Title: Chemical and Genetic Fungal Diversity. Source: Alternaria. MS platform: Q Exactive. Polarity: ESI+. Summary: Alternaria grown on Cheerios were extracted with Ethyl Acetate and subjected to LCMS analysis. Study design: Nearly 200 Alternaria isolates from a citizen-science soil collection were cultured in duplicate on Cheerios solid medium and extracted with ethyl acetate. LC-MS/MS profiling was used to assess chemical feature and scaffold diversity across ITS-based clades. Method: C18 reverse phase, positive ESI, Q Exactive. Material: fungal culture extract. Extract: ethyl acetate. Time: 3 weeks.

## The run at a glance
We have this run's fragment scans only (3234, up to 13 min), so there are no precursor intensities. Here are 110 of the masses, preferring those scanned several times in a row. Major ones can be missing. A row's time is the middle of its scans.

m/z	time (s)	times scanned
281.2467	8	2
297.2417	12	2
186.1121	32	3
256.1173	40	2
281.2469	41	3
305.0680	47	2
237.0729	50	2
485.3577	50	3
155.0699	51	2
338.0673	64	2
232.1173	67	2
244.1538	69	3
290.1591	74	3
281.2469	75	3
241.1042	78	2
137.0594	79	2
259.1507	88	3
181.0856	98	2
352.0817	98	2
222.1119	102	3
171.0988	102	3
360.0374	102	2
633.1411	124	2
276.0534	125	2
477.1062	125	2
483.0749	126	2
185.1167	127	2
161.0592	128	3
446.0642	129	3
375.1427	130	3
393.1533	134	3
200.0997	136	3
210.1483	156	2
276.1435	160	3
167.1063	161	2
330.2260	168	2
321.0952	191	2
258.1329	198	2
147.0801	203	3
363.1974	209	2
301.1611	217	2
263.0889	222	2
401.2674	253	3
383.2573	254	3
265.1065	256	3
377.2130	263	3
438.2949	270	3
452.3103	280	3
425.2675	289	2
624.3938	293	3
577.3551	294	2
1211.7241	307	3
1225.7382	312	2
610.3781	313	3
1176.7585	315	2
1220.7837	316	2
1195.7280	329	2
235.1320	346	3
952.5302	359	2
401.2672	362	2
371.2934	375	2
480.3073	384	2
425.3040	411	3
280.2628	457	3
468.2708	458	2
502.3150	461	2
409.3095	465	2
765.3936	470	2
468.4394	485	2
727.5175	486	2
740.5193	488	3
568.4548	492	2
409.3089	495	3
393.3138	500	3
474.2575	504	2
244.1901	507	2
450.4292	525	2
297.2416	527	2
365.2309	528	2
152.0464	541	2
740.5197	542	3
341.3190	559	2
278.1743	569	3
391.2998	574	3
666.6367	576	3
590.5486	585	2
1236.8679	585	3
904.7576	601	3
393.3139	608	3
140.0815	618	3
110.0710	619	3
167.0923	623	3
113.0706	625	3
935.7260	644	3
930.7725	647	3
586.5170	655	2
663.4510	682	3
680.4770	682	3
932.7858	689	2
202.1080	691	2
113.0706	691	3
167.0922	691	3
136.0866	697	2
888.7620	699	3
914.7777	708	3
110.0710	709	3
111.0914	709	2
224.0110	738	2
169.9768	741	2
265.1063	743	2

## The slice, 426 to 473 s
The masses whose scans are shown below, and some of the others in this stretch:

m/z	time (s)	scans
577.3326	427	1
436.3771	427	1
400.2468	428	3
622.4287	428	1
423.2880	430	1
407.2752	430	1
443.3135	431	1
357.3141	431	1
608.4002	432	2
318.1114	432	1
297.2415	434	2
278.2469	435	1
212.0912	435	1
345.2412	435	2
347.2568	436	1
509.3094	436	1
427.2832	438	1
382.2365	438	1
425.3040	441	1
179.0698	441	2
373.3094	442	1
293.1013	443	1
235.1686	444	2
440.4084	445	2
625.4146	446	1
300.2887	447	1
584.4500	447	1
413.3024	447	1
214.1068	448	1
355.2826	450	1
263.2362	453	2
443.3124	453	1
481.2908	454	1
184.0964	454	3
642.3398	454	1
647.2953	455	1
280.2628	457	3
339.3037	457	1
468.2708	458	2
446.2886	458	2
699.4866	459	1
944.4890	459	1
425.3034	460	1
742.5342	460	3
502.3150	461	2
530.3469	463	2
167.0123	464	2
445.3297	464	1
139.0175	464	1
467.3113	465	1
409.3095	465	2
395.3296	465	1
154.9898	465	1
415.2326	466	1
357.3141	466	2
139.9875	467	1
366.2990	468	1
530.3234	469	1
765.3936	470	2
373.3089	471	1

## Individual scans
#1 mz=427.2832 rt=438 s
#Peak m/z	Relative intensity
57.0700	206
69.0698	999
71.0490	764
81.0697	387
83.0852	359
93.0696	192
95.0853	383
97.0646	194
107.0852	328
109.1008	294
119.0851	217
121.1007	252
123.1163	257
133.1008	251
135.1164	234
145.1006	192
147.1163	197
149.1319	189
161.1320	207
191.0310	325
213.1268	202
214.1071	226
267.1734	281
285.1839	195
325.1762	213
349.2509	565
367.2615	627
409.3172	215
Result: Composition C27H39O4+; not identified further.
Peak assignments: 367.2615 = C25H35O2+ (C2H4O2 lost) | 349.2509 = C25H33O+ (C2H6O3 lost) | 285.1839 = C19H25O2+ (C8H14O2 lost) | 267.1734 = C19H23O+ (C8H16O3 lost) | 213.1268 = C15H17O+ | 161.1320 = C12H17+ | 149.1319 = C11H17+ | 147.1163 = C11H15+ | 145.1006 = C11H13+ | 135.1164 = C10H15+ | 133.1008 = C10H13+ | 123.1163 = C9H15+ | 121.1007 = C9H13+ | 119.0851 = C9H11+ | 109.1008 = C8H13+ | 107.0852 = C8H11+ | 97.0646 = C6H9O+ | 95.0853 = C7H11+ | 93.0696 = C7H9+ | 83.0852 = C6H11+ | 81.0697 = C6H9+ | 71.0490 = C4H7O+ | 69.0698 = C5H9+ | 57.0700 = C4H9+

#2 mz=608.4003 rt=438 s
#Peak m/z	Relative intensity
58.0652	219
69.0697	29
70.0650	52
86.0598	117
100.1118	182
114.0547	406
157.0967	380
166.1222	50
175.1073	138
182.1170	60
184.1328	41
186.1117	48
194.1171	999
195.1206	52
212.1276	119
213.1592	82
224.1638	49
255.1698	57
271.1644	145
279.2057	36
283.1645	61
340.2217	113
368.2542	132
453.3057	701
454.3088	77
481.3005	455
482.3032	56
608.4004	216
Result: Likely formula C31H53N5O7 ([M+H]+, ion C31H54N5O7+). Class: Peptidomimetics.
Chance of each structure for C31H53N5O7 [M+H]+: 0.07 CCC(C)C1NC(=O)C2CCCN2C(=O)C(C(C)CC)OC(=O)CCNC(=O)C(C)N(C)C(=O)C(C(C)CC)N(C)C1=O | 0.06 CCC(C)C1N=C(O)C2CCCN2C(=O)C(CC(C)C)OC(=O)CCN=C(O)C(C)N(C)C(=O)C(C(C)CC)N(C)C1=O | 0.87 something else
Peak assignments: 608.4004 = C31H54N5O7+ (precursor) | 481.3005 = C24H41N4O6+ (C7H13NO lost) | 453.3057 = C23H41N4O5+ (C8H13NO2 lost) | 368.2542 = C19H34N3O4+ | 340.2217 = C17H30N3O4+ | 283.1645 = C14H23N2O4+ | 271.1644 = C13H23N2O4+ | 255.1698 = C13H23N2O3+ | 224.1638 = C13H22NO2+ | 213.1592 = C11H21N2O2+ | 212.1276 = C11H18NO3+ | 194.1171 = C11H16NO2+ | 186.1117 = C9H16NO3+ | 184.1328 = C10H18NO2+ | 182.1170 = C10H16NO2+ | 175.1073 = C7H15N2O3+ | 166.1222 = C10H16NO+ | 157.0967 = C7H13N2O2+ | 114.0547 = C5H8NO2+ | 100.1118 = C6H14N+ | 86.0598 = C4H8NO+ | 70.0650 = C4H8N+ | 58.0652 = C3H8N+

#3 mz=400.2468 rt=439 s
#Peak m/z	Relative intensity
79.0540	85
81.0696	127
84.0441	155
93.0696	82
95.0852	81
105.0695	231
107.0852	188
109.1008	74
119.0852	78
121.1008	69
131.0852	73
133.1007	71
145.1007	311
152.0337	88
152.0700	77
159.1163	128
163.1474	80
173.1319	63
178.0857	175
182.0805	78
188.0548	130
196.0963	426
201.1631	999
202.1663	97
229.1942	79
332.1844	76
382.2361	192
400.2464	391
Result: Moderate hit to Altersetin, CC=CC=CC1C=CC2CC(C)CCC2C1(C)C(O)=C1C(=O)C(C(C)O)N=C1O; C24H33NO4 as [M+H]+. The formula is firmer than the structure. Alternative with the same formula: CC=CC=CC1C=CC2CC(C)CCC2C1(C)C(=O)c1c(O)[nH]c(C(C)O)c1O.
Peak assignments: 400.2464 = C24H34NO4+ (precursor) | 382.2361 = C24H32NO3+ (H2O lost) | 332.1844 = C19H26NO4+ (C5H8 lost) | 201.1631 = C15H21+ (C9H13NO4 lost) | 196.0963 = C10H14NO3+ | 182.0805 = C9H12NO3+ | 178.0857 = C10H12NO2+ | 173.1319 = C13H17+ | 163.1474 = C12H19+ | 159.1163 = C12H15+ | 152.0700 = C8H10NO2+ | 152.0337 = C7H6NO3+ | 145.1007 = C11H13+ | 133.1007 = C10H13+ | 131.0852 = C10H11+ | 121.1008 = C9H13+ | 119.0852 = C9H11+ | 109.1008 = C8H13+ | 107.0852 = C8H11+ | 105.0695 = C8H9+ | 95.0852 = C7H11+ | 93.0696 = C7H9+ | 84.0441 = C4H6NO+ | 81.0696 = C6H9+ | 79.0540 = C6H7+

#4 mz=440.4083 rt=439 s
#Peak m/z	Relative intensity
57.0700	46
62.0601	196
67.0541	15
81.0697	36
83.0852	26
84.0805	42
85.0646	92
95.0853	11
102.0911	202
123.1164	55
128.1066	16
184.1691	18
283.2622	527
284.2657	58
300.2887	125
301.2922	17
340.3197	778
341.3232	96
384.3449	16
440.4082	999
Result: Likely formula C27H53NO3 ([M+H]+, ion C27H54NO3+).
Chance of each structure for C27H53NO3 [M+H]+: 0.20 CCCCCCCCCCCCCCCC(=O)OCCN1C(C)(C)CC(O)CC1(C)C (in silico) | 0.80 something else
Peak assignments: 440.4082 = C27H54NO3+ (precursor) | 340.3197 = C21H42NO2+ (C6H12O lost) | 300.2887 = C18H38NO2+ (C9H16O lost) | 283.2622 = C18H35O2+ (C9H19NO lost) | 123.1164 = C9H15+ | 102.0911 = C5H12NO+ | 85.0646 = C5H9O+ | 84.0805 = C5H10N+ | 81.0697 = C6H9+ | 62.0601 = C2H8NO+ | 57.0700 = C4H9+

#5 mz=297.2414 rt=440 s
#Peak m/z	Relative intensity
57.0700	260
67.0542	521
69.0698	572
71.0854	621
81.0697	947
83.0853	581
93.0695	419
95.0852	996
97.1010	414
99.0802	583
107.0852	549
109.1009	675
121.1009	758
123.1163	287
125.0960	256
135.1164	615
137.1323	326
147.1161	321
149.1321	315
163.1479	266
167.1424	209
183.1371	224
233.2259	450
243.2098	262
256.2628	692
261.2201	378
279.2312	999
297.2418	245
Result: Composition C18H33O3+; not identified further.
Peak assignments: 297.2418 = C18H33O3+ (precursor) | 279.2312 = C18H31O2+ (H2O lost) | 261.2201 = C18H29O+ (2 H2O lost) | 243.2098 = C18H27+ (3 H2O lost) | 233.2259 = C17H29+ (CH2O2 + H2O lost) | 183.1371 = C11H19O2+ (C7H14O lost) | 167.1424 = C11H19O+ (C7H14O2 lost) | 163.1479 = C12H19+ (C6H14O3 lost) | 149.1321 = C11H17+ (C7H16O3 lost) | 147.1161 = C11H15+ | 137.1323 = C10H17+ (C8H16O3 lost) | 135.1164 = C10H15+ (C8H18O3 lost) | 125.0960 = C8H13O+ (C10H20O2 lost) | 123.1163 = C9H15+ (C9H18O3 lost) | 121.1009 = C9H13+ (C9H20O3 lost) | 109.1009 = C8H13+ (C10H20O3 lost) | 107.0852 = C8H11+ (C10H22O3 lost) | 99.0802 = C6H11O+ (C12H22O2 lost) | 97.1010 = C7H13+ | 95.0852 = C7H11+ | 93.0695 = C7H9+ | 83.0853 = C6H11+ | 81.0697 = C6H9+ | 71.0854 = C5H11+ | 69.0698 = C5H9+ | 67.0542 = C5H7+ | 57.0700 = C4H9+

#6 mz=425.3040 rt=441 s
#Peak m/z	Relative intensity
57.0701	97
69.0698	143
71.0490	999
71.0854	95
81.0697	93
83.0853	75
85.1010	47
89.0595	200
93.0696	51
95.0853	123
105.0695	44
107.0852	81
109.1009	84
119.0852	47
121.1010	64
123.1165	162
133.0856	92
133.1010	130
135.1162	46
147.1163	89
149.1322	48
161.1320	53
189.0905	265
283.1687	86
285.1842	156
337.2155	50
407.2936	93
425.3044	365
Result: Tentative composition C28H41O3+.
Peak assignments: 425.3044 = C28H41O3+ (precursor) | 407.2936 = C28H39O2+ (H2O lost) | 337.2155 = C23H29O2+ (C5H12O lost) | 285.1842 = C19H25O2+ (C9H16O lost) | 283.1687 = C19H23O2+ (C9H18O lost) | 189.0905 = C12H13O2+ | 161.1320 = C12H17+ | 149.1322 = C11H17+ | 147.1163 = C11H15+ | 135.1162 = C10H15+ | 133.1010 = C10H13+ | 123.1165 = C9H15+ | 121.1010 = C9H13+ | 119.0852 = C9H11+ | 109.1009 = C8H13+ | 107.0852 = C8H11+ | 105.0695 = C8H9+ | 95.0853 = C7H11+ | 93.0696 = C7H9+ | 85.1010 = C6H13+ | 83.0853 = C6H11+ | 81.0697 = C6H9+ | 71.0854 = C5H11+ | 71.0490 = C4H7O+ | 69.0698 = C5H9+ | 57.0701 = C4H9+

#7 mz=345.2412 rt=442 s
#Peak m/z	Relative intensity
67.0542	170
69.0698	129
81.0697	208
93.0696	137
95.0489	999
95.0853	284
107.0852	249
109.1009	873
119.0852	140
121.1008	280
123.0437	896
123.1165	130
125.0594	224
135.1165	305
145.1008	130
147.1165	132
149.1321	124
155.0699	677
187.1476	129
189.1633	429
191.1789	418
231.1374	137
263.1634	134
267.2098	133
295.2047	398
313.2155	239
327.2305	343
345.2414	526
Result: Composition C22H33O3+; not identified further. Class: Prenol lipids.
Peak assignments: 345.2414 = C22H33O3+ (precursor) | 327.2305 = C22H31O2+ (H2O lost) | 313.2155 = C21H29O2+ (CH4O lost) | 295.2047 = C21H27O+ | 267.2098 = C20H27+ (C2H6O3 lost) | 263.1634 = C16H23O3+ (C6H10 lost) | 231.1374 = C15H19O2+ (C7H14O lost) | 191.1789 = C14H23+ (C8H10O3 lost) | 189.1633 = C14H21+ (C8H12O3 lost) | 187.1476 = C14H19+ (C8H14O3 lost) | 155.0699 = C8H11O3+ (C14H22 lost) | 149.1321 = C11H17+ (C11H16O3 lost) | 147.1165 = C11H15+ (C11H18O3 lost) | 145.1008 = C11H13+ | 135.1165 = C10H15+ | 125.0594 = C7H9O2+ | 123.1165 = C9H15+ | 123.0437 = C7H7O2+ | 121.1008 = C9H13+ | 119.0852 = C9H11+ | 109.1009 = C8H13+ | 107.0852 = C8H11+ | 95.0853 = C7H11+ | 95.0489 = C6H7O+ | 93.0696 = C7H9+ | 81.0697 = C6H9+ | 69.0698 = C5H9+ | 67.0542 = C5H7+

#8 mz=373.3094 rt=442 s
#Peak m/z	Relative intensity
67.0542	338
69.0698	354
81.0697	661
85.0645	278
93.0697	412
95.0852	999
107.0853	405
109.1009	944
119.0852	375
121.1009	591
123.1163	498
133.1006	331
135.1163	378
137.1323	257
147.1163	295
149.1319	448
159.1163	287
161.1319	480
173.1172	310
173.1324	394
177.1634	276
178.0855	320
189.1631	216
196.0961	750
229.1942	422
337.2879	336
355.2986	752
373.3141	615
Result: Precursor loses H2O to 355.2986, 2 H2O to 337.2879. Fragments with one fitting formula: 173.1324 C13H17+, 173.1172 C9H17O3+, 161.1319 C12H17+, 159.1163 C12H15+, 149.1319 C11H17+, 147.1163 C11H15+, 137.1323 C10H17+, 135.1163 C10H15+, 133.1006 C10H13+, 123.1163 C9H15+, 121.1009 C9H13+, 119.0852 C9H11+, 109.1009 C8H13+, 107.0853 C8H11+, 95.0852 C7H11+, 93.0697 C7H9+, 85.0645 C5H9O+, 81.0697 C6H9+, 69.0698 C5H9+, 67.0542 C5H7+. No formula scored well. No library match.

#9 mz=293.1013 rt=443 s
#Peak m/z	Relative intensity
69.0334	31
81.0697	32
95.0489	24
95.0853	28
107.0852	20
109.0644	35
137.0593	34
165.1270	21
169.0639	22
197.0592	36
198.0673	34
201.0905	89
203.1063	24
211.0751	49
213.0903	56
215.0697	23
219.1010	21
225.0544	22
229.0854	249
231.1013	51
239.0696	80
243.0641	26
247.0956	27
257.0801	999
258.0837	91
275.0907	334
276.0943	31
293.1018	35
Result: Level 3: C15H16O6 | [M+H]+ | Altenuene or isomer | COc1cc(O)c2c(c1)C1=CC(O)C(O)CC1(C)OC2=O.
Peak assignments: 293.1018 = C15H17O6+ (precursor) | 275.0907 = C15H15O5+ (H2O lost) | 257.0801 = C15H13O4+ (2 H2O lost) | 239.0696 = C15H11O3+ (3 H2O lost) | 231.1013 = C14H15O3+ (CH2O3 lost) | 229.0854 = C14H13O3+ (CH2O2 + H2O lost) | 225.0544 = C14H9O3+ | 215.0697 = C13H11O3+ (C2H6O3 lost) | 213.0903 = C14H13O2+ (CH4O4 lost) | 211.0751 = C14H11O2+ | 203.1063 = C13H15O2+ (C2H2O4 lost) | 201.0905 = C13H13O2+ (C2H4O4 lost) | 197.0592 = C13H9O2+ | 169.0639 = C12H9O+ (C3H8O5 lost) | 69.0334 = C4H5O+

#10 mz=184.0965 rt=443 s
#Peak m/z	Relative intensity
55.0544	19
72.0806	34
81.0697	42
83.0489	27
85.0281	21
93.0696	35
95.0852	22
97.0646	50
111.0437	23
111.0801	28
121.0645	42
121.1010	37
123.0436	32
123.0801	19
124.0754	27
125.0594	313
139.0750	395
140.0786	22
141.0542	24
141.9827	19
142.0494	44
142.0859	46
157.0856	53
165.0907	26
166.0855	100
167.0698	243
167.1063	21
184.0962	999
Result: Likely formula C9H13NO3 ([M+H]+, ion C9H14NO3+).
Chance of each structure for C9H13NO3 [M+H]+: 0.15 3-Aipta, CC(=O)C1=C(O)C(C(C)C)NC1=O | 0.85 something else
Peak assignments: 184.0962 = C9H14NO3+ (precursor) | 167.0698 = C9H11O3+ (NH3 lost) | 166.0855 = C9H12NO2+ (H2O lost) | 157.0856 = C8H13O3+ (HCN lost) | 142.0859 = C7H12NO2+ (C2H2O lost) | 142.0494 = C6H8NO3+ (C3H6 lost) | 141.0542 = C7H9O3+ (C2H5N lost) | 139.0750 = C8H11O2+ (CH3NO lost) | 125.0594 = C7H9O2+ (C2H5NO lost) | 124.0754 = C7H10NO+ (C2H4O2 lost) | 123.0801 = C8H11O+ (CH3NO2 lost) | 123.0436 = C7H7O2+ (C2H7NO lost) | 121.0645 = C8H9O+ (CH5NO2 lost) | 111.0801 = C7H11O+ (C2H3NO2 lost) | 111.0437 = C6H7O2+ (C3H7NO lost) | 97.0646 = C6H9O+ (C3H5NO2 lost) | 95.0852 = C7H11+ (C2H3NO3 lost) | 93.0696 = C7H9+ (C2H5NO3 lost) | 85.0281 = C4H5O2+ (C5H9NO lost) | 83.0489 = C5H7O+ (C4H7NO2 lost) | 81.0697 = C6H9+ (C3H5NO3 lost) | 72.0806 = C4H10N+ (C5H4O3 lost) | 55.0544 = C4H7+ (C5H7NO3 lost)

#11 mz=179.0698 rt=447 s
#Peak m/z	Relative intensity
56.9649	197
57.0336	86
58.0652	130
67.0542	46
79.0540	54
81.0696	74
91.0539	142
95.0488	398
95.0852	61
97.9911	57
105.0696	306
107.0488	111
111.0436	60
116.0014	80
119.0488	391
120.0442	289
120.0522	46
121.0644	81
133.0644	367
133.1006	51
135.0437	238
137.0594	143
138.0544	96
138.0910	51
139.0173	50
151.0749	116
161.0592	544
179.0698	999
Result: Likely formula C10H10O3 ([M+H]+, ion C10H11O3+).
Peak assignments: 179.0698 = C10H11O3+ (precursor) | 161.0592 = C10H9O2+ (H2O lost) | 151.0749 = C9H11O2+ (CO lost) | 137.0594 = C8H9O2+ (C2H2O lost) | 135.0437 = C8H7O2+ (C2H4O lost) | 133.0644 = C9H9O+ (CH2O2 lost) | 121.0644 = C8H9O+ (C2H2O2 lost) | 119.0488 = C8H7O+ (C2H4O2 lost) | 111.0436 = C6H7O2+ (C4H4O lost) | 107.0488 = C7H7O+ (C3H4O2 lost) | 105.0696 = C8H9+ (C2H2O3 lost) | 95.0852 = C7H11+ (C3O3 lost) | 95.0488 = C6H7O+ (C4H4O2 lost) | 91.0539 = C7H7+ (C3H4O3 lost) | 81.0696 = C6H9+ (C4H2O3 lost) | 79.0540 = C6H7+ (C4H4O3 lost) | 67.0542 = C5H7+ (C5H4O3 lost) | 57.0336 = C3H5O+ (C7H6O2 lost)

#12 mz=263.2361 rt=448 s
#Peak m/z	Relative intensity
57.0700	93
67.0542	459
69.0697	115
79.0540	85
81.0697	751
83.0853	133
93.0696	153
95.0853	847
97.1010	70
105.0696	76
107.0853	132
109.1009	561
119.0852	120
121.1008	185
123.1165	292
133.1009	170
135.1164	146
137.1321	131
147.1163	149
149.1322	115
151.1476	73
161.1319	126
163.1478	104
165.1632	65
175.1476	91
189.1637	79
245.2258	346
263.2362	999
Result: Composition C18H31O+; not identified further.
Peak assignments: 263.2362 = C18H31O+ (precursor) | 245.2258 = C18H29+ (H2O lost) | 189.1637 = C14H21+ (C4H10O lost) | 175.1476 = C13H19+ (C5H12O lost) | 165.1632 = C12H21+ (C6H10O lost) | 163.1478 = C12H19+ (C6H12O lost) | 161.1319 = C12H17+ (C6H14O lost) | 151.1476 = C11H19+ (C7H12O lost) | 149.1322 = C11H17+ (C7H14O lost) | 147.1163 = C11H15+ (C7H16O lost) | 137.1321 = C10H17+ (C8H14O lost) | 135.1164 = C10H15+ (C8H16O lost) | 133.1009 = C10H13+ (C8H18O lost) | 123.1165 = C9H15+ (C9H16O lost) | 121.1008 = C9H13+ (C9H18O lost) | 119.0852 = C9H11+ (C9H20O lost) | 109.1009 = C8H13+ (C10H18O lost) | 107.0853 = C8H11+ (C10H20O lost) | 105.0696 = C8H9+ (C10H22O lost) | 97.1010 = C7H13+ (C11H18O lost) | 95.0853 = C7H11+ (C11H20O lost) | 93.0696 = C7H9+ (C11H22O lost) | 83.0853 = C6H11+ (C12H20O lost) | 81.0697 = C6H9+ (C12H22O lost) | 79.0540 = C6H7+ (C12H24O lost) | 69.0697 = C5H9+ (C13H22O lost) | 67.0542 = C5H7+ (C13H24O lost) | 57.0700 = C4H9+

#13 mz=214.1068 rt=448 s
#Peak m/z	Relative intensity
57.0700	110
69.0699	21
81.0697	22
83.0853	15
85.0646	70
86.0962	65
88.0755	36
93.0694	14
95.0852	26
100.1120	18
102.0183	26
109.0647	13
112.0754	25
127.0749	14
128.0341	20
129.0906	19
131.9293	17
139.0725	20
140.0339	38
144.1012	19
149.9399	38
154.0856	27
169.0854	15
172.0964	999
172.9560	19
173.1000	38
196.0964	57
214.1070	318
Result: Composition C10H16NO4+; not identified further.
Peak assignments: 214.1070 = C10H16NO4+ (precursor) | 196.0964 = C10H14NO3+ (H2O lost) | 172.0964 = C8H14NO3+ (C2H2O lost) | 86.0962 = C5H12N+ (C5H4O4 lost) | 85.0646 = C5H9O+ (C5H7NO3 lost) | 57.0700 = C4H9+ (C6H7NO4 lost)

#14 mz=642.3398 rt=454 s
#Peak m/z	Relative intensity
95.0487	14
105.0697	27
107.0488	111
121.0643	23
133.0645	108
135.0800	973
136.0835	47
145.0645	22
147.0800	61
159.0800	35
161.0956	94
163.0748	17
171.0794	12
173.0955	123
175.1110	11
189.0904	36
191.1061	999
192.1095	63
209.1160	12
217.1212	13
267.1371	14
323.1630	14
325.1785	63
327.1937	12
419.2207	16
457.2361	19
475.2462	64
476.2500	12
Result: Likely CC(C)(c1ccc(OCC(O)COc2ccc(C(C)(C)c3ccc(OCC4CO4)cc3)cc2)cc1)c1ccc(OCC2CO2)cc1 (C39H44O7, [M+NH4]+).
Chance of each structure for C39H44O7 [M+NH4]+: 0.70 CC(C)(c1ccc(OCC(O)COc2ccc(C(C)(C)c3ccc(OCC4CO4)cc3)cc2)cc1)c1ccc(OCC2CO2)cc1 | 0.30 something else
Peak assignments: 475.2462 = C30H35O5+ (C9H13NO2 lost) | 325.1785 = C21H25O3+ | 191.1061 = C12H15O2+ from *C(C)(C)c1ccc(OCC2CO2)cc1 | 173.0955 = C12H13O+ | 161.0956 = C11H13O+ | 147.0800 = C10H11O+ | 135.0800 = C9H11O+ | 133.0645 = C9H9O+ | 107.0488 = C7H7O+

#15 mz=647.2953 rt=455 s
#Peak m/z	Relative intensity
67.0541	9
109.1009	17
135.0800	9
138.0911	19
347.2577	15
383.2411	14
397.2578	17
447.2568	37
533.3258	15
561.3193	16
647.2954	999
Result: Elutes with scan 14, and together they fit one molecule, C39H44O7, as [M+NH4]+ there and [M+Na]+ here. That would make the ion C39H44NaO7+.

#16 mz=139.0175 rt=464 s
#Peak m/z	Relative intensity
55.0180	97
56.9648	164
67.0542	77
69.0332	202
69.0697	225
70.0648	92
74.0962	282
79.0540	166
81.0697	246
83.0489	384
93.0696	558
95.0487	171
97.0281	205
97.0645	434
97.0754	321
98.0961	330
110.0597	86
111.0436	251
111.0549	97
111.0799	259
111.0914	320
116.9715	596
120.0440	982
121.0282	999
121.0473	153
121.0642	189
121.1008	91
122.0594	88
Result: No formula scored well. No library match.

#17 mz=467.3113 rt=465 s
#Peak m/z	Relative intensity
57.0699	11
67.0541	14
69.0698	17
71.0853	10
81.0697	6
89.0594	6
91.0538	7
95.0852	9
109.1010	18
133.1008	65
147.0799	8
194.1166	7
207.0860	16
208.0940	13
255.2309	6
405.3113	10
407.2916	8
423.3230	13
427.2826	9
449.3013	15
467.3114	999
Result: Likely formula C28H44O4 ([M+Na]+, ion C28H44NaO4+).
Peak assignments: 467.3114 = C28H44NaO4+ (precursor) | 449.3013 = C28H42NaO3+ (H2O lost) | 423.3230 = C27H44NaO2+ (CO2 lost) | 407.2916 = C26H40NaO2+ (C2H4O2 lost) | 405.3113 = C27H42NaO+ (CH2O3 lost) | 255.2309 = C16H31O2+ | 147.0799 = C10H11O+ | 133.1008 = C10H13+ | 109.1010 = C8H13+ | 95.0852 = C7H11+ | 91.0538 = C7H7+ | 81.0697 = C6H9+ | 71.0853 = C5H11+ | 69.0698 = C5H9+ | 67.0541 = C5H7+ | 57.0699 = C4H9+

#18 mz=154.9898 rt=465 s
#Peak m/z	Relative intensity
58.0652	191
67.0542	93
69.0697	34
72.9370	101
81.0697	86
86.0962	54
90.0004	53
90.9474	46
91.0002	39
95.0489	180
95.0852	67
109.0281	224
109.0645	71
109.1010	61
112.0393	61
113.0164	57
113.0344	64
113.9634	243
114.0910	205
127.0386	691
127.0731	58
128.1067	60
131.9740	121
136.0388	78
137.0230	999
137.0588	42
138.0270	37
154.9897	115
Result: Likely iron adduct ion: FeC4H7N2O+. This scan alone may not settle the call.

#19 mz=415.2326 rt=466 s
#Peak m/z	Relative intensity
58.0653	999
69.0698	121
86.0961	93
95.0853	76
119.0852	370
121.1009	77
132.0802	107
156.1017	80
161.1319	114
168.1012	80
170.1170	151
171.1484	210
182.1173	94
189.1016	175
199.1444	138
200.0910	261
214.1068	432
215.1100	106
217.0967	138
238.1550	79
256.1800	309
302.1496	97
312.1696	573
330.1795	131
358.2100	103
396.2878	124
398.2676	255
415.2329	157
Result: Tentatively Tentoxin, CC(C)CC1NC(=O)C(C)N(C)C(=O)CNC(=O)C(=Cc2ccccc2)N(C)C1=O or a related isomer (C22H30N4O4, [M+H]+).
Peak assignments: 415.2329 = C22H31N4O4+ (precursor) | 330.1795 = C18H24N3O3+ (C4H7NO lost) | 312.1696 = C18H22N3O2+ (C4H9NO2 lost) | 302.1496 = C16H20N3O3+ (C6H11NO lost) | 256.1800 = C16H22N3+ (C6H9NO4 lost) | 238.1550 = C12H20N3O2+ (C10H11NO2 lost) | 217.0967 = C12H13N2O2+ (C10H18N2O2 lost) | 214.1068 = C10H16NO4+ | 200.0910 = C9H14NO4+ | 199.1444 = C10H19N2O2+ | 189.1016 = C11H13N2O+ | 182.1173 = C10H16NO2+ | 171.1484 = C9H19N2O+ | 170.1170 = C9H16NO2+ | 168.1012 = C9H14NO2+ | 161.1319 = C12H17+ | 156.1017 = C8H14NO2+ | 132.0802 = C9H10N+ | 121.1009 = C9H13+ | 119.0852 = C9H11+ | 95.0853 = C7H11+ | 86.0961 = C5H12N+ | 69.0698 = C5H9+ | 58.0653 = C3H8N+

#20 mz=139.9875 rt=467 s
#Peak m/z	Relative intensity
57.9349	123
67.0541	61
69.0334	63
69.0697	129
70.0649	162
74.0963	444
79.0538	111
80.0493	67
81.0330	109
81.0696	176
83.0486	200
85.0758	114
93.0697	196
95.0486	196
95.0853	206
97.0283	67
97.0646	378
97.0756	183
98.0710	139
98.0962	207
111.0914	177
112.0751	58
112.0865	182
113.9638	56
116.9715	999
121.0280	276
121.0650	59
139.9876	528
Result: No formula scored well. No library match.

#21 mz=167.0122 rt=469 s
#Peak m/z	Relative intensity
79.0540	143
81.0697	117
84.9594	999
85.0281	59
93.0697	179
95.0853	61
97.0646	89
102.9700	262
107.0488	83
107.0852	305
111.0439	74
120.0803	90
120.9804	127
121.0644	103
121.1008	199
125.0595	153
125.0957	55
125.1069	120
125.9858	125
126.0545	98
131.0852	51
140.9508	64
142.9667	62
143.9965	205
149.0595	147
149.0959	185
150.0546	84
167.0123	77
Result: Likely calcium adduct ion: CaC5H7N2O2+.

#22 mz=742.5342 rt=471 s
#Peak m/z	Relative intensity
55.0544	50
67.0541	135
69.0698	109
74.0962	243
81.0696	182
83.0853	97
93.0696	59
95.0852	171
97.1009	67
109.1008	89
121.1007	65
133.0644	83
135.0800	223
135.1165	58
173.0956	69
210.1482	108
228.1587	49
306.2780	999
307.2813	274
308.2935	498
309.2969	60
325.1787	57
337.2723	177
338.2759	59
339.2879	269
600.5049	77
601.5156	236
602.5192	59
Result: Tentatively LNAPE 18:1/N-18:2, CCCCCC=CCC=CCCCCCCCC(=O)NCCOP(=O)(O)OCC(O)COC(=O)CCCCCCCC=CCCCCCCCC or a related isomer (C41H76NO8P, [M+H]+).
Peak assignments: 601.5156 = C39H69O4+ (C2H8NO4P lost) | 339.2879 = C21H39O3+ | 337.2723 = C21H37O3+ | 325.1787 = C21H25O3+ | 308.2935 = C20H38NO+ | 306.2780 = C20H36NO+ | 228.1587 = C12H22NO3+ | 210.1482 = C12H20NO2+ | 173.0956 = C12H13O+ | 135.1165 = C10H15+ | 135.0800 = C9H11O+ | 133.0644 = C9H9O+ | 121.1007 = C9H13+ | 109.1008 = C8H13+ | 97.1009 = C7H13+ | 95.0852 = C7H11+ | 93.0696 = C7H9+ | 83.0853 = C6H11+ | 81.0696 = C6H9+ | 74.0962 = C4H12N+ | 69.0698 = C5H9+ | 67.0541 = C5H7+ | 55.0544 = C4H7+

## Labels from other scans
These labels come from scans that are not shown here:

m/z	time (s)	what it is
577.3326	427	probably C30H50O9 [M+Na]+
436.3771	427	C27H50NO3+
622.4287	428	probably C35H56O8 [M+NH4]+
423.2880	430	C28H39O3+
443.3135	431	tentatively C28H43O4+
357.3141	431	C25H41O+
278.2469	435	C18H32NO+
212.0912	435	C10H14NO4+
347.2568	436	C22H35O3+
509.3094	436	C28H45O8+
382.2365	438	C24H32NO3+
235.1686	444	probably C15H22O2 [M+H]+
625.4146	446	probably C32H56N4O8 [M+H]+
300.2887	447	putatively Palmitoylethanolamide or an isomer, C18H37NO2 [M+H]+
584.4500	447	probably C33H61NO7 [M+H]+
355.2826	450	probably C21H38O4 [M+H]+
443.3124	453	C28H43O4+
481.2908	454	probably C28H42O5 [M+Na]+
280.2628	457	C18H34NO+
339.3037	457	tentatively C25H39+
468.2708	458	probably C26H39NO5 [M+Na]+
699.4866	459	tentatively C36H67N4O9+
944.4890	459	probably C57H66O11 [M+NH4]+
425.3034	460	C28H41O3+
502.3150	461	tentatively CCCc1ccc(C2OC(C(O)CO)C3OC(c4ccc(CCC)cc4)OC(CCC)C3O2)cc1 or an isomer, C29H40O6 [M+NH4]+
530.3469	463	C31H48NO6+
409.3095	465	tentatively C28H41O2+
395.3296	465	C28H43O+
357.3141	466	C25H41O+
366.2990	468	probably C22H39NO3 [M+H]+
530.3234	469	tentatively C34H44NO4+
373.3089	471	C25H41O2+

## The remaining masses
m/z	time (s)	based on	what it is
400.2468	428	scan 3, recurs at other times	tentatively Altersetin or an isomer, C24H33NO4 [M+H]+ (perhaps background, or a peak's tail)
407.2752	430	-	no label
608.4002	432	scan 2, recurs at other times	probably C31H53N5O7 [M+H]+ (perhaps background, or a peak's tail)
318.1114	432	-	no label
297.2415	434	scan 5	C18H33O3+
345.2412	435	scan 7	C22H33O3+
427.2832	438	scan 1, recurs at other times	C27H39O4+ (perhaps background, or a peak's tail)
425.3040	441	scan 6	tentatively C28H41O3+
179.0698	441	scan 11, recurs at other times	probably C10H10O3 [M+H]+ (perhaps background, or a peak's tail)
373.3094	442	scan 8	no label
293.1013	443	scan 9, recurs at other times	tentatively Altenuene or an isomer, C15H16O6 [M+H]+ (perhaps background, or a peak's tail)
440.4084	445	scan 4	probably C27H53NO3 [M+H]+
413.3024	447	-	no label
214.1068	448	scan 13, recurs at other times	C10H16NO4+ (perhaps background, or a peak's tail)
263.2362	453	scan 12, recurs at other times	C18H31O+ (perhaps background, or a peak's tail)
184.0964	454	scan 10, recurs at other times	probably C9H13NO3 [M+H]+ (perhaps background, or a peak's tail)
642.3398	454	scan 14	likely CC(C)(c1ccc(OCC(O)COc2ccc(C(C)(C)c3ccc(OCC4CO4)cc3)cc2)cc1)c1ccc(OCC2CO2)cc1, C39H44O7 [M+NH4]+, usually a lab contaminant
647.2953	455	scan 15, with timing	probably [M+Na]+ of the molecule that gives 642.3398 (C39H44O7), usually a lab contaminant
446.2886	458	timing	probably [M+H]+ of the molecule that gives 468.2708 (C26H39NO5)
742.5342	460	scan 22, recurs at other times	tentatively LNAPE 18:1/N-18:2 or an isomer, C41H76NO8P [M+H]+ (perhaps background, or a peak's tail)
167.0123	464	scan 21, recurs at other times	probably a calcium adduct ion (perhaps background, or a peak's tail)
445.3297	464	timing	probably [M+H]+ of the molecule that gives 467.3113 (C28H44O4)
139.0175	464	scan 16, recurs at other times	no label (perhaps background, or a peak's tail)
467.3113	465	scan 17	probably C28H44O4 [M+Na]+
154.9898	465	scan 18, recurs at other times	probably an iron adduct ion (perhaps background, or a peak's tail)
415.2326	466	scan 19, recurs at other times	tentatively Tentoxin or an isomer, C22H30N4O4 [M+H]+ (perhaps background, or a peak's tail)
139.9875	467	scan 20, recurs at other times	no label (perhaps background, or a peak's tail)
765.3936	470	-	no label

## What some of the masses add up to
- At 454 s, 2 masses probably come from one molecule, likely CC(C)(c1ccc(OCC(O)COc2ccc(C(C)(C)c3ccc(OCC4CO4)cc3)cc2)cc1)c1ccc(OCC2CO2)cc1 (C39H44O7), usually a lab contaminant: 642.3398 [M+NH4]+ and 647.2953 [M+Na]+.
- At 458 s, 2 masses probably come from one molecule, C26H39NO5: 468.2708 [M+Na]+ and 446.2886 [M+H]+.
- At 465 s, 2 masses probably come from one molecule, C28H44O4: 467.3113 [M+Na]+ and 445.3297 [M+H]+.